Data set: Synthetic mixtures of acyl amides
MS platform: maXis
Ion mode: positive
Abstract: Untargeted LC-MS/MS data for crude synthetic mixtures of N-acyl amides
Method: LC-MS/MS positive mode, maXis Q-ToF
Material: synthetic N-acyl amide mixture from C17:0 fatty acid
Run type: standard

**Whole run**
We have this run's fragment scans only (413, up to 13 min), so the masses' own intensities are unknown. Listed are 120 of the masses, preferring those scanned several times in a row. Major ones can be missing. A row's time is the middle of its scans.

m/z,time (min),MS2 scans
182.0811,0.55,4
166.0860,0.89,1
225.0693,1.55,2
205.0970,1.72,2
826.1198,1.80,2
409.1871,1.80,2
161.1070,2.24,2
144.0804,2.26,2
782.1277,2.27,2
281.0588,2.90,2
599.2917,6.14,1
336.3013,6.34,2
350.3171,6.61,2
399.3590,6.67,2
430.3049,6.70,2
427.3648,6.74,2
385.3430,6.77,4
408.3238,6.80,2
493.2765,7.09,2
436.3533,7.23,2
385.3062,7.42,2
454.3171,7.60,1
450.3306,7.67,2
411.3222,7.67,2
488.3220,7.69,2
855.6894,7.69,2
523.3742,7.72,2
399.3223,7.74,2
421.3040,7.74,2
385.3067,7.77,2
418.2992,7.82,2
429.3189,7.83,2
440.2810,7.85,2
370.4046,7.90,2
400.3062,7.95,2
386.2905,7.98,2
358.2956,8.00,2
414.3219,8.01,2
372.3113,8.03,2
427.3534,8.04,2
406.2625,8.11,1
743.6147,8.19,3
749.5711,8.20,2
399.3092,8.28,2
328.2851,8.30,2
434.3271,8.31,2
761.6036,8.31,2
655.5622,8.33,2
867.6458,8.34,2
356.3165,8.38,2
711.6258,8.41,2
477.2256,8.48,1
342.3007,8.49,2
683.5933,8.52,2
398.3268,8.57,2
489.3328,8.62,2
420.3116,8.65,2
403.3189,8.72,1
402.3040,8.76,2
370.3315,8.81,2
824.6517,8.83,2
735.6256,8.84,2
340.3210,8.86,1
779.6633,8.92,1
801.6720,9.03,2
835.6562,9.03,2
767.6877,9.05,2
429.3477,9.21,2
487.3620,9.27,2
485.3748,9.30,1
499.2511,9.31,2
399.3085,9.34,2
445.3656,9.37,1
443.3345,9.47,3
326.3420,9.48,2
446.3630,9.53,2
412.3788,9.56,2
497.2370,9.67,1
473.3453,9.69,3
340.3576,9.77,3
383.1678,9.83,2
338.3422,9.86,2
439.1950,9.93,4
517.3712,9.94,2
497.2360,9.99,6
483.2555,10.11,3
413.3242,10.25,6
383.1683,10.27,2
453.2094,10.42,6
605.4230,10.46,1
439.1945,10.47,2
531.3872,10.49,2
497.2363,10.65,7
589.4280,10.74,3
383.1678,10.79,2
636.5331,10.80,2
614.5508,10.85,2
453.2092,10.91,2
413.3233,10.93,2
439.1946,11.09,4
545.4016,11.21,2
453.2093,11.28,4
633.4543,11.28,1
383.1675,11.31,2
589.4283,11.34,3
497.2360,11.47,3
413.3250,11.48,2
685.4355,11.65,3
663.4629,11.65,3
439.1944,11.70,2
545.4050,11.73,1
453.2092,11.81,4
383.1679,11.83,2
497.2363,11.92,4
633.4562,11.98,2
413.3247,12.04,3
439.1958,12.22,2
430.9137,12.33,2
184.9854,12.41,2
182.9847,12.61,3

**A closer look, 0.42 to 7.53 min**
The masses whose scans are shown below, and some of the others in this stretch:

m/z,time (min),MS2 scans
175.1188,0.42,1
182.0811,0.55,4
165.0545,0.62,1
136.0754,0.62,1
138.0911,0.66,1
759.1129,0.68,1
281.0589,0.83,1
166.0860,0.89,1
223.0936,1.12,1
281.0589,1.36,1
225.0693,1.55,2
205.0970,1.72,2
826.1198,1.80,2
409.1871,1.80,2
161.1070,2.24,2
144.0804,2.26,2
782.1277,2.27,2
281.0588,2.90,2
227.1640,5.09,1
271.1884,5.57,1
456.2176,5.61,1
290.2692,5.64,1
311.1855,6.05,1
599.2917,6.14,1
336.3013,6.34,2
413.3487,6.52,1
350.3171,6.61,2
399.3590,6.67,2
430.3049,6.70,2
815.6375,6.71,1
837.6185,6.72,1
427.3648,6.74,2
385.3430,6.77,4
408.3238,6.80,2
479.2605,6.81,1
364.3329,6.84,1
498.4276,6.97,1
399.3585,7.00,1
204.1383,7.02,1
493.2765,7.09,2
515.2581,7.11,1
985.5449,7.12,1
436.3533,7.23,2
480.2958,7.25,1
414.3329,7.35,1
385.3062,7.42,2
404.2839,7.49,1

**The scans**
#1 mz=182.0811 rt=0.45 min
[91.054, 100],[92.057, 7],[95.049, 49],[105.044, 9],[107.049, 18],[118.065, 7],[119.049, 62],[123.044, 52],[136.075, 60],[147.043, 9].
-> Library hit: Tyrosine; C9H11NO3; [M+H]+; C(N)(Cc1ccc(O)cc1)C(=O)O.
Peak formulas, by exact mass:
- 91.054 C7H7+ benzyl/tropylium
- 95.049 C6H7O+ (*c1ccc(O)cc1)
- 107.049 C7H7O+ hydroxybenzyl
- 118.065 C8H8N+ (CH2O2 + H2O lost)
- 119.049 C8H7O+ (CH5NO2 lost)
- 136.075 C8H10NO+ tyrosine immonium

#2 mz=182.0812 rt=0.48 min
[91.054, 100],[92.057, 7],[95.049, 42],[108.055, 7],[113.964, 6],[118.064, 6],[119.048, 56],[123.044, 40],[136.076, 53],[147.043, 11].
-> Putatively Tyrosine (C9H11NO3, [M+H]+): NC(Cc1ccc(O)cc1)C(=O)O.
Peak formulas, by exact mass:
- 91.054 C7H7+ benzyl/tropylium
- 95.049 C6H7O+ (*c1ccc(O)cc1)
- 119.048 C8H7O+ (CH5NO2 lost)

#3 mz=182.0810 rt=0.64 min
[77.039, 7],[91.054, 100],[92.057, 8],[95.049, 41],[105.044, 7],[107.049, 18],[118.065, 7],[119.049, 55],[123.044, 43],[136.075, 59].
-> Tyrosine, C9H11NO3, [M+H]+, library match (level 2). SMILES c1cc(O)ccc1CC(N)C(=O)O. Class: Carboxylic acids and derivatives.
Peak formulas, by exact mass:
- 77.039 C6H5+ phenyl
- 91.054 C7H7+ benzyl/tropylium
- 95.049 C6H7O+ (*c1ccc(O)cc1)
- 107.049 C7H7O+ hydroxybenzyl
- 118.065 C8H8N+ (CH2O2 + H2O lost)
- 119.049 C8H7O+ (CH5NO2 lost)
- 136.075 C8H10NO+ tyrosine immonium

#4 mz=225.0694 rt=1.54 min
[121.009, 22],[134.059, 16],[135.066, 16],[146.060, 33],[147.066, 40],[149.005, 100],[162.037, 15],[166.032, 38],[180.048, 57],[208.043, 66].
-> Ion C10H13N2O2S+, likely [M+H]+ of C10H12N2O2S; structure open.
Peak formulas, by exact mass:
- 134.059 C8H8NO+ (C2H5NOS lost)
- 146.060 C9H8NO+ (CH5NOS lost)
- 149.005 C8H5OS+ (C2H8N2O lost)
- 162.037 C9H8NS+ (CH5NO2 lost)
- 166.032 C8H8NOS+ (C2H5NO lost)
- 180.048 C9H10NOS+ (CH3NO lost)
- 208.043 C10H10NO2S+ (NH3 lost)
Chance of each structure for C10H12N2O2S [M+H]+:
- 6% NCCc1cc(O)c2c(c1)SCC(=O)N2 (in silico)
- 4% NCCc1cc(O)c2c(c1)SC(=O)CN2 (in silico)
- 3% NCCc1ccc(O)c2c1SC(C=O)N2
- 3% NCCc1ccc(O)c2c1SCC(=O)N2 (in silico)
- 84% none of these

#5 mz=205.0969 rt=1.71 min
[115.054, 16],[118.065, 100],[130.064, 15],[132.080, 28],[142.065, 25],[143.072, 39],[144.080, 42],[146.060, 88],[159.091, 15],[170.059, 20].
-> Putatively Tryptophan (C11H12N2O2, [M+H]+): NC(Cc1c[nH]c2ccccc12)C(=O)O.
Peak formulas, by exact mass:
- 115.054 C9H7+ (C2H6N2O2 lost)
- 118.065 C8H8N+ (*c1c[nH]c2ccccc12)
- 130.064 C9H8N+ indolylmethyl (quinolinium)
- 132.080 C9H10N+ (*Cc1c[nH]c2ccccc12)
- 142.065 C10H8N+ (CH5NO2 lost)
- 143.072 C10H9N+•
- 144.080 C10H10N+ (CH3NO2 lost)
- 146.060 C9H8NO+ (C2H5NO lost)
- 159.091 C10H11N2+ tryptophan immonium
- 170.059 C11H8NO+ (H2O + NH3 lost)

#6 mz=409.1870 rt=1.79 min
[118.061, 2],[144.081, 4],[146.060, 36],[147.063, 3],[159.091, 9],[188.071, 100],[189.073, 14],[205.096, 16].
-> Elutes with scan 5, and the two masses fit one molecule, C11H12N2O2, as [M+H]+ there and [2M+H]+ here. So this ion is probably C22H25N4O4+.
Peak formulas, by exact mass:
- 146.060 C9H8NO+
- 159.091 C10H11N2+
- 188.071 C11H10NO2+
- 205.096 C11H13N2O2+

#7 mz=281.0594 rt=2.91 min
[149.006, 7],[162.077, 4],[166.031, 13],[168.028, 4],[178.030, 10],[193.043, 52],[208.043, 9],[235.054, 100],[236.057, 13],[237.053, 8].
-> Ion C12H13N2O4S+, likely [M+H]+ of C12H12N2O4S; structure open.
Peak formulas, by exact mass:
- 166.031 C8H8NOS+
- 193.043 C9H9N2OS+ (C3H4O3 lost)
- 235.054 C11H11N2O2S+ (CH2O2 lost)

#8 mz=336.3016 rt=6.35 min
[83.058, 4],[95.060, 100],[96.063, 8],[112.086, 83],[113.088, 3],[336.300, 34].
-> Ion C20H38N3O+, likely [M+H]+ of C20H37N3O; structure open. Likely class: Fatty Acyls.
Peak formulas, by exact mass:
- 95.060 C5H7N2+
- 112.086 C5H10N3+
- 336.300 C20H38N3O+ (precursor)

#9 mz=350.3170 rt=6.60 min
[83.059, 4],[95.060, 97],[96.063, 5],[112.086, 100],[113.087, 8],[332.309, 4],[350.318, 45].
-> Ion C21H40N3O+, likely [M+H]+ of C21H39N3O; structure open. Likely class: Fatty Acyls.
Peak formulas, by exact mass:
- 83.059 C4H7N2+
- 95.060 C5H7N2+
- 112.086 C5H10N3+
- 350.318 C21H40N3O+ (precursor)

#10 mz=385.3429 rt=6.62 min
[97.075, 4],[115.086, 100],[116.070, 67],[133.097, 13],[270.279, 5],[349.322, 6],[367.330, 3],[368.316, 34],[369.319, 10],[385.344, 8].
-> Level 2: Ornithine-C17:0 | C22H44N2O3 | [M+H]+ | CCCCCCCCCCCCCCCCC(=O)NC(CCCN)C(=O)O The spectrum does not place double bonds or branches.
Peak formulas, by exact mass:
- 97.075 C5H9N2+
- 115.086 C5H11N2O+
- 116.070 C5H10NO2+
- 133.097 C5H13N2O2+
- 270.279 C17H36NO+
- 368.316 C22H42NO3+ (NH3 lost)
- 385.344 C22H45N2O3+ (precursor)

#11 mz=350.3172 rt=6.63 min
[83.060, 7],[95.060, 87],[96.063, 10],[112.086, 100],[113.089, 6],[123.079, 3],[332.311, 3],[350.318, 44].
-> Ion C21H40N3O+, likely [M+H]+ of C21H39N3O; structure open. Likely class: Fatty Acyls.
Peak formulas, by exact mass:
- 83.060 C4H7N2+
- 95.060 C5H7N2+
- 112.086 C5H10N3+
- 350.318 C21H40N3O+ (precursor)

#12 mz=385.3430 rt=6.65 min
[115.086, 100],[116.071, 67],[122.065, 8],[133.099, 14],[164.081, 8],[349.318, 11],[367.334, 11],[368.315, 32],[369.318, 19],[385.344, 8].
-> Ion C22H45N2O3+, likely [M+H]+ of C22H44N2O3; structure open. Likely class: Carboxylic acids and derivatives. A better scan would help confirm this.
Peak formulas, by exact mass:
- 115.086 C5H11N2O+
- 116.071 C5H10NO2+
- 368.315 C22H42NO3+ (NH3 lost)
- 385.344 C22H45N2O3+ (precursor)
Chance of each structure for C22H44N2O3 [M+H]+:
- 16% 2-amino-6-(hexadecanoylamino)hexanoic acid, CCCCCCCCCCCCCCCC(=O)NCCCCC(N)C(=O)O
- 11% Lys-C16:0, CCCCCCCCCCCCCCCC(=O)NC(CCCCN)C(=O)O
- 73% none of these

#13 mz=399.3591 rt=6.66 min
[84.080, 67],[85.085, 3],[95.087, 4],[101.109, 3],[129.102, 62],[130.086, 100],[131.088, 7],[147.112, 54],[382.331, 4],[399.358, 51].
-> C23H46N2O3, seen as [M+H]+. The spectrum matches Lys-C17:0, CCCCCCCCCCCCCCCCC(=O)NC(CCCCN)C(=O)O (MSI level 2). The spectrum does not place double bonds or branches.
Peak formulas, by exact mass:
- 84.080 C5H10N+
- 129.102 C6H13N2O+
- 130.086 C6H12NO2+
- 147.112 C6H15N2O2+
- 382.331 C23H44NO3+ (NH3 lost)
- 399.358 C23H47N2O3+ (precursor)

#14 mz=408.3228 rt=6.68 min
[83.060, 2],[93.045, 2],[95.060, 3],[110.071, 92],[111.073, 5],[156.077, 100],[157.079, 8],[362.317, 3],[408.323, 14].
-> Ion formula C23H42N3O3+; adduct and structure open. Likely class: Carboxylic acids and derivatives.
Peak formulas, by exact mass:
- 110.071 C5H8N3+
- 156.077 C6H10N3O2+
- 408.323 C23H42N3O3+ (precursor)

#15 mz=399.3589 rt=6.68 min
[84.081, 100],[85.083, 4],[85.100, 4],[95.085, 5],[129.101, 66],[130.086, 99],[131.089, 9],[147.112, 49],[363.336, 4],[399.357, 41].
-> Lys-C17:0, C23H46N2O3, [M+H]+, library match (level 2). SMILES CCCCCCCCCCCCCCCCC(=O)NC(CCCCN)C(=O)O Chain isomers are possible.
Peak formulas, by exact mass:
- 84.081 C5H10N+
- 95.085 C7H11+
- 129.101 C6H13N2O+
- 130.086 C6H12NO2+
- 147.112 C6H15N2O2+
- 399.357 C23H47N2O3+ (precursor)

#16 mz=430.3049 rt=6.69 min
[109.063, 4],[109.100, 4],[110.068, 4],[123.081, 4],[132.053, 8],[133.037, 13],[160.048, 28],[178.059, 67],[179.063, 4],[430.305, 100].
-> Ion formula C23H41N3NaO3+; adduct and structure open. Likely class: Carboxylic acids and derivatives.
Peak formulas, by exact mass:
- 109.100 C8H13+
- 110.068 C3H9N3Na+
- 132.053 C5H7N3Na+
- 133.037 C5H6N2NaO+
- 160.048 C6H7N3NaO+
- 178.059 C6H9N3NaO2+
- 430.305 C23H41N3NaO3+ (precursor)

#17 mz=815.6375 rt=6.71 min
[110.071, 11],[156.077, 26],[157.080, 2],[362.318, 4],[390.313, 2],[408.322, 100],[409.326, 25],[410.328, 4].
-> Ion C46H83N6O6+, likely [2M+H]+ of C23H41N3O3; structure open. Likely class: Carboxylic acids and derivatives. This ion alone may not settle the call.
Peak formulas, by exact mass:
- 110.071 C5H8N3+
- 156.077 C6H10N3O2+

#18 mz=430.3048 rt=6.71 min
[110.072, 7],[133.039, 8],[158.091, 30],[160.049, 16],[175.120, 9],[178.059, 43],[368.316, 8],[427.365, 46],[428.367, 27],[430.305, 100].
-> Comes out with scan 17, and together they fit one molecule, C23H41N3O3, as [2M+H]+ there and [M+Na]+ here. The ion is then C23H41N3NaO3+.
Peak formulas, by exact mass:
- 133.039 C7H5N2O+
- 158.091 C6H12N3O2+
- 160.049 C8H9NaO2+•
- 175.120 C9H16N2Na+
- 430.305 C23H41N3NaO3+ (precursor)

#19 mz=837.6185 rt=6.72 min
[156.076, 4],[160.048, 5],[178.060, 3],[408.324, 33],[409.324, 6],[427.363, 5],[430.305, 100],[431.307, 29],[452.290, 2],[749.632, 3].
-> Appears at about the same time as scan 17, and the two masses fit one molecule, C23H41N3O3, as [2M+H]+ there and [2M+Na]+ here. The ion is then C46H82N6NaO6+.
Peak formulas, by exact mass:
- 156.076 C6H10N3O2+
- 160.048 C6H7N3NaO+
- 409.324 C19H42N6NaO2+
- 427.363 C23H47N4O3+

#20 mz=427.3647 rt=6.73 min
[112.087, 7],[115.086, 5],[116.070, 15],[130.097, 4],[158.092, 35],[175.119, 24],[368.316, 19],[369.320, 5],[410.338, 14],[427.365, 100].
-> Ion C23H47N4O3+, likely [M+H]+ of C23H46N4O3; structure open. Likely class: Carboxylic acids and derivatives.
Peak formulas, by exact mass:
- 112.087 C5H10N3+
- 115.086 C5H11N2O+
- 116.070 C5H10NO2+
- 130.097 C5H12N3O+
- 158.092 C6H12N3O2+
- 175.119 C6H15N4O2+
- 368.316 C22H42NO3+ (CH5N3 lost)
- 410.338 C23H44N3O3+ (NH3 lost)
- 427.365 C23H47N4O3+ (precursor)
Chance of each structure for C23H46N4O3 [M+H]+:
- 12% CCCCCCCCCCCCCCCCC(=O)NC(CCCNC(=N)N)C(=O)O (in silico)
- 88% none of these

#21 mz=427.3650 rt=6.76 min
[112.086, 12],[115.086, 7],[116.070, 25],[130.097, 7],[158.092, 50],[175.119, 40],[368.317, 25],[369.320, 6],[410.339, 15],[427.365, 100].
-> Ion C23H47N4O3+, likely [M+H]+ of C23H46N4O3; structure open.
Peak formulas, by exact mass:
- 112.086 C5H10N3+
- 115.086 C5H11N2O+
- 116.070 C5H10NO2+
- 130.097 C5H12N3O+
- 158.092 C6H12N3O2+
- 175.119 C6H15N4O2+
- 427.365 C23H47N4O3+ (precursor)
Chance of each structure for C23H46N4O3 [M+H]+:
- 12% CCCCCCCCCCCCCCCCC(=O)NC(CCCNC(=N)N)C(=O)O (in silico)
- 88% none of these

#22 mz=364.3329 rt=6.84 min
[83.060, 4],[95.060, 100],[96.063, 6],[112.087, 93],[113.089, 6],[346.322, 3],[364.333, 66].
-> Ion C22H42N3O+, likely [M+H]+ of C22H41N3O; structure open. Likely class: Fatty Acyls.
Peak formulas, by exact mass:
- 95.060 C5H7N2+
- 112.087 C5H10N3+
- 364.333 C22H42N3O+ (precursor)

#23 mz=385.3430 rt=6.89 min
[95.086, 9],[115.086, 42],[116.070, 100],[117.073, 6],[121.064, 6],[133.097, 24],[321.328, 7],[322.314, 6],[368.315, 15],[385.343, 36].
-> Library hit: Ornithine-C17:0; C22H44N2O3; [M+H]+; CCCCCCCCCCCCCCCCC(=O)NC(CCCN)C(=O)O. Chain isomers are possible.
Peak formulas, by exact mass:
- 95.086 C7H11+
- 115.086 C5H11N2O+
- 116.070 C5H10NO2+
- 133.097 C5H13N2O2+
- 368.315 C22H42NO3+ (NH3 lost)
- 385.343 C22H45N2O3+ (precursor)

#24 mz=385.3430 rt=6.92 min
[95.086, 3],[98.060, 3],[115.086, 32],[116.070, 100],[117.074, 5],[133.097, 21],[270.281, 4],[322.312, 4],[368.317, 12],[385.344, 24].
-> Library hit: Ornithine-C17:0; C22H44N2O3; [M+H]+; C(=O)(CCCCCCCCCCCCCCCC)NC(CCCN)C(=O)O. Branching and double-bond position are not determined by this spectrum.
Peak formulas, by exact mass:
- 95.086 C7H11+
- 98.060 C5H8NO+
- 115.086 C5H11N2O+
- 116.070 C5H10NO2+
- 133.097 C5H13N2O2+
- 385.344 C22H45N2O3+ (precursor)

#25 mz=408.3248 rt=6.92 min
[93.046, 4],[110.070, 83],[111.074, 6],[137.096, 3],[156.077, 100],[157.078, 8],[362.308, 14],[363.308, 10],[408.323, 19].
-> Ion C23H42N3O3+, likely [M+H]+ of C23H41N3O3; structure open. Likely class: Carboxylic acids and derivatives.
Peak formulas, by exact mass:
- 110.070 C5H8N3+
- 156.077 C6H10N3O2+
- 408.323 C23H42N3O3+ (precursor)
Chance of each structure for C23H41N3O3 [M+H]+:
- 25% CCCCCCCCCCCCCCCCC(=O)NC(Cc1ncc[nH]1)C(=O)O
- 13% 2-(heptadecanoylamino)-3-(1H-imidazol-5-yl)propanoic acid, CCCCCCCCCCCCCCCCC(=O)NC(Cc1cnc[nH]1)C(=O)O (in silico)
- 62% none of these

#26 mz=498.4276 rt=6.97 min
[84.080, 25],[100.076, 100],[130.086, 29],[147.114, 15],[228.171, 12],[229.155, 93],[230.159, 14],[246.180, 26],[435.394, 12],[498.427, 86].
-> Ion C28H56N3O4+, likely [M+H]+ of C28H55N3O4; structure open. Likely class: Carboxylic acids and derivatives.
Peak formulas, by exact mass:
- 84.080 C5H10N+
- 100.076 C5H10NO+
- 130.086 C6H12NO2+
- 228.171 C11H22N3O2+
- 229.155 C11H21N2O3+
- 246.180 C11H24N3O3+
- 435.394 C27H51N2O2+ (CH5NO2 lost)
- 498.427 C28H56N3O4+ (precursor)

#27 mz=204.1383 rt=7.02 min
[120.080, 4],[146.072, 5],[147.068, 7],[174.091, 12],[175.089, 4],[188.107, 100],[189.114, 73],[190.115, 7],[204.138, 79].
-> Ion C13H18NO+, likely [M+H]+ of C13H17NO; structure open.
Peak formulas, by exact mass:
- 120.080 C8H10N+ (C5H8O lost)
- 174.091 C11H12NO+ (C2H6 lost)
- 188.107 C12H14NO+ (CH4 lost)
- 189.114 C12H15NO+•
- 204.138 C13H18NO+ (precursor)

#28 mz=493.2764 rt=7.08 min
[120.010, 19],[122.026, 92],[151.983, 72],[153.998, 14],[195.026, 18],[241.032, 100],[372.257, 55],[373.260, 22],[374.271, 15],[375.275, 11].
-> Ion formula C23H45N2O5S2+; adduct and structure open. Likely class: Carboxylic acids and derivatives.
Peak formulas, by exact mass:
- 120.010 C3H6NO2S+
- 122.026 C3H8NO2S+
- 151.983 C3H6NO2S2+
- 153.998 C3H8NO2S2+
- 372.257 C20H38NO3S+
- 374.271 C20H40NO3S+
- 375.275 C21H43OS2+

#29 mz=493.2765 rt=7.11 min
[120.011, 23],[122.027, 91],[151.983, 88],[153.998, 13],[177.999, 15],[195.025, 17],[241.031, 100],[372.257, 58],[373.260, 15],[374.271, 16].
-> Ion formula C23H45N2O5S2+; adduct and structure open. Likely class: Carboxylic acids and derivatives.
Peak formulas, by exact mass:
- 120.011 C3H6NO2S+
- 122.027 C3H8NO2S+
- 151.983 C3H6NO2S2+
- 153.998 C3H8NO2S2+
- 177.999 C5H8NO2S2+
- 372.257 C20H38NO3S+
- 374.271 C20H40NO3S+

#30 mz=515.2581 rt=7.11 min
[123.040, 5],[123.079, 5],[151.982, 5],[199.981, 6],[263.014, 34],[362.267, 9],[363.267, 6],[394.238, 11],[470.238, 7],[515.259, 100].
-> Ion formula C23H44N2NaO5S2+; adduct and structure open. Likely class: Carboxylic acids and derivatives. This ion alone may not settle the call.
Peak formulas, by exact mass:
- 123.079 C8H11O+
- 199.981 C5H7NNaO2S2+
- 394.238 C20H37NNaO3S+
- 515.259 C23H44N2NaO5S2+ (precursor)

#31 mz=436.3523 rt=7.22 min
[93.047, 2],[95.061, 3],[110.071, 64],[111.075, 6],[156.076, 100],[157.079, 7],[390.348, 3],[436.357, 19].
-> Neutral formula C25H45N3O3 ([M+H]+); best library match His-C19:0, SMILES CCCCCCCCCCCCCCCCCCC(=O)NC(Cc1ncc[nH]1)C(=O)O. Branching and double-bond position are not determined by this spectrum.
Peak formulas, by exact mass:
- 110.071 C5H8N3+
- 156.076 C6H10N3O2+
- 390.348 C24H44N3O+ (CH2O2 lost)
- 436.357 C25H46N3O3+ (precursor)

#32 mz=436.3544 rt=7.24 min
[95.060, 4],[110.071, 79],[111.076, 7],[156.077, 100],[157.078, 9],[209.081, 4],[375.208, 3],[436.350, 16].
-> [M+H]+ of His-C19:0 (C25H45N3O3); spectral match. CCCCCCCCCCCCCCCCCCC(=O)NC(Cc1ncc[nH]1)C(=O)O The spectrum does not place double bonds or branches.
Peak formulas, by exact mass:
- 95.060 C5H7N2+
- 110.071 C5H8N3+
- 156.077 C6H10N3O2+
- 436.350 C25H46N3O3+ (precursor)

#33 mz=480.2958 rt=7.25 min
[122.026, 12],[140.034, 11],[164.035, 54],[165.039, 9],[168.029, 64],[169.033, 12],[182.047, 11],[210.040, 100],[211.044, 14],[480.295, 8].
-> Fragments with one fitting formula: 140.034 C6H6NO3+.

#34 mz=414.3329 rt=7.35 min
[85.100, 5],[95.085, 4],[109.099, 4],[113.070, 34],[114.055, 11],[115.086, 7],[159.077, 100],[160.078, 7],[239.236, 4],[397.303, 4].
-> [M+H]+ of Citrulline-C16:0 (C22H43N3O4); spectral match. CCCCCCCCCCCCCCCC(=O)NC(CCCNC(N)=O)C(=O)O Branching and double-bond position are not determined by this spectrum.
Peak formulas, by exact mass:
- 85.100 C6H13+
- 95.085 C7H11+
- 113.070 C5H9N2O+
- 114.055 C5H8NO2+
- 115.086 C5H11N2O+
- 159.077 C6H11N2O3+
- 239.236 C16H31O+

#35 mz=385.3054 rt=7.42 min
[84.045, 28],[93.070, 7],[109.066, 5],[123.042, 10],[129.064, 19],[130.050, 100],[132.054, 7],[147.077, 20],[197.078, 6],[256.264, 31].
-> Fragments with one fitting formula: 130.050 C5H8NO3+, 93.070 C7H9+.

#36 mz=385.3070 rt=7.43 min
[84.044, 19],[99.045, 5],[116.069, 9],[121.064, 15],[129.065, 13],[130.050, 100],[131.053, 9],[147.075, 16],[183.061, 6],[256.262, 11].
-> C21H40N2O4, seen as [M+H]+. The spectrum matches Gln-C16:0, NC(=O)CCC(NC(=O)CCCCCCCCCCCCCCC)C(=O)O (MSI level 2). The spectrum does not place double bonds or branches.
Peak formulas, by exact mass:
- 84.044 C4H6NO+
- 129.065 C5H9N2O2+
- 130.050 C5H8NO3+
- 147.075 C5H11N2O3+
- 256.262 C16H34NO+

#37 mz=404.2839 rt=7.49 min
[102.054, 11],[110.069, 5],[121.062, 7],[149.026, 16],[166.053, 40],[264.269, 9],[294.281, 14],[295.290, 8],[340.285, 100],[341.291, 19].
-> Ion C21H42NO4S+, likely [M+H]+ of C21H41NO4S; structure open.

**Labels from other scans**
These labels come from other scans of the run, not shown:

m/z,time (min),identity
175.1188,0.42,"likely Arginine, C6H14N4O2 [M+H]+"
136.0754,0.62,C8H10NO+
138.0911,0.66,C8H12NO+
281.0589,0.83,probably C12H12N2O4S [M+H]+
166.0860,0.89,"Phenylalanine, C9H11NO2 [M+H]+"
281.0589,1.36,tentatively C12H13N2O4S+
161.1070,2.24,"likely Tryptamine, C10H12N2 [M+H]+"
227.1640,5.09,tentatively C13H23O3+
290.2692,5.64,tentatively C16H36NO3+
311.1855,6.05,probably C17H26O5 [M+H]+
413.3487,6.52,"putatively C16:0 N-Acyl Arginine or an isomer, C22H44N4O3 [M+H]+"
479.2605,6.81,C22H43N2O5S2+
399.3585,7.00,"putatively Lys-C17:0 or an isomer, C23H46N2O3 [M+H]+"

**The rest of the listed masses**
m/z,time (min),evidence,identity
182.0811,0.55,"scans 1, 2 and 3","putatively Tyrosine, C9H11NO3 [M+H]+"
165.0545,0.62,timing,probably [M+H-NH3]+ of the molecule that gives 182.0811 (putatively Tyrosine)
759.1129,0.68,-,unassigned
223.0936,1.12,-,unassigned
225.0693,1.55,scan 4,probably C10H12N2O2S [M+H]+
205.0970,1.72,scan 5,"putatively Tryptophan, C11H12N2O2 [M+H]+"
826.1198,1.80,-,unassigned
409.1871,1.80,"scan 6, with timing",probably [2M+H]+ of the molecule that gives 205.0970 (putatively Tryptophan)
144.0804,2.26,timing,probably [M+H-NH3]+ of the molecule that gives 161.1070 (likely Tryptamine)
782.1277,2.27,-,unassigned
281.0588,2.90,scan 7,probably C12H12N2O4S [M+H]+
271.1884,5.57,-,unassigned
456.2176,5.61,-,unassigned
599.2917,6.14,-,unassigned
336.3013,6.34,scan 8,probably C20H37N3O [M+H]+
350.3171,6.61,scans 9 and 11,probably C21H39N3O [M+H]+
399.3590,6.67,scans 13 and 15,"putatively Lys-C17:0 or an isomer, C23H46N2O3 [M+H]+"
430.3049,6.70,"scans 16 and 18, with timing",probably [M+Na]+ of the molecule that gives 815.6375 (C23H41N3O3)
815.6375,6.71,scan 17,probably C23H41N3O3 [2M+H]+
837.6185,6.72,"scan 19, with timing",probably [2M+Na]+ of the molecule that gives 815.6375 (C23H41N3O3)
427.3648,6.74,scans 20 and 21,probably C23H46N4O3 [M+H]+
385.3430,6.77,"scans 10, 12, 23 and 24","putatively Ornithine-C17:0 or an isomer, C22H44N2O3 [M+H]+"
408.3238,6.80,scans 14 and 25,probably C23H41N3O3 [M+H]+
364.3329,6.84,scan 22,probably C22H41N3O [M+H]+
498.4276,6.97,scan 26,probably C28H55N3O4 [M+H]+
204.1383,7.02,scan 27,probably C13H17NO [M+H]+
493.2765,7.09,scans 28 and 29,C23H45N2O5S2+
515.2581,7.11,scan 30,probably C23H44N2NaO5S2+
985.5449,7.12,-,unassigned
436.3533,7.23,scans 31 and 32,"putatively His-C19:0 or an isomer, C25H45N3O3 [M+H]+"
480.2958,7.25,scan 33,unassigned
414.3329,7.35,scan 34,"putatively Citrulline-C16:0 or an isomer, C22H43N3O4 [M+H]+"
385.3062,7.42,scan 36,"putatively Gln-C16:0 or an isomer, C21H40N2O4 [M+H]+"
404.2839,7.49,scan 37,probably C21H41NO4S [M+H]+

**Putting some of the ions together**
- At 0.55 min, 2 masses probably come from one molecule, putatively Tyrosine (C9H11NO3): 182.0811 [M+H]+ and 165.0545 [M+H-NH3]+.
- At 1.72 min, 2 masses probably come from one molecule, putatively Tryptophan (C11H12N2O2): 205.0970 [M+H]+ and 409.1871 [2M+H]+.
- At 2.24 min, 2 masses probably come from one molecule, likely Tryptamine (C10H12N2): 161.1070 [M+H]+ and 144.0804 [M+H-NH3]+.
- At 6.71 min, 3 masses probably come from one molecule, C23H41N3O3: 815.6375 [2M+H]+, 430.3049 [M+Na]+ and 837.6185 [2M+Na]+.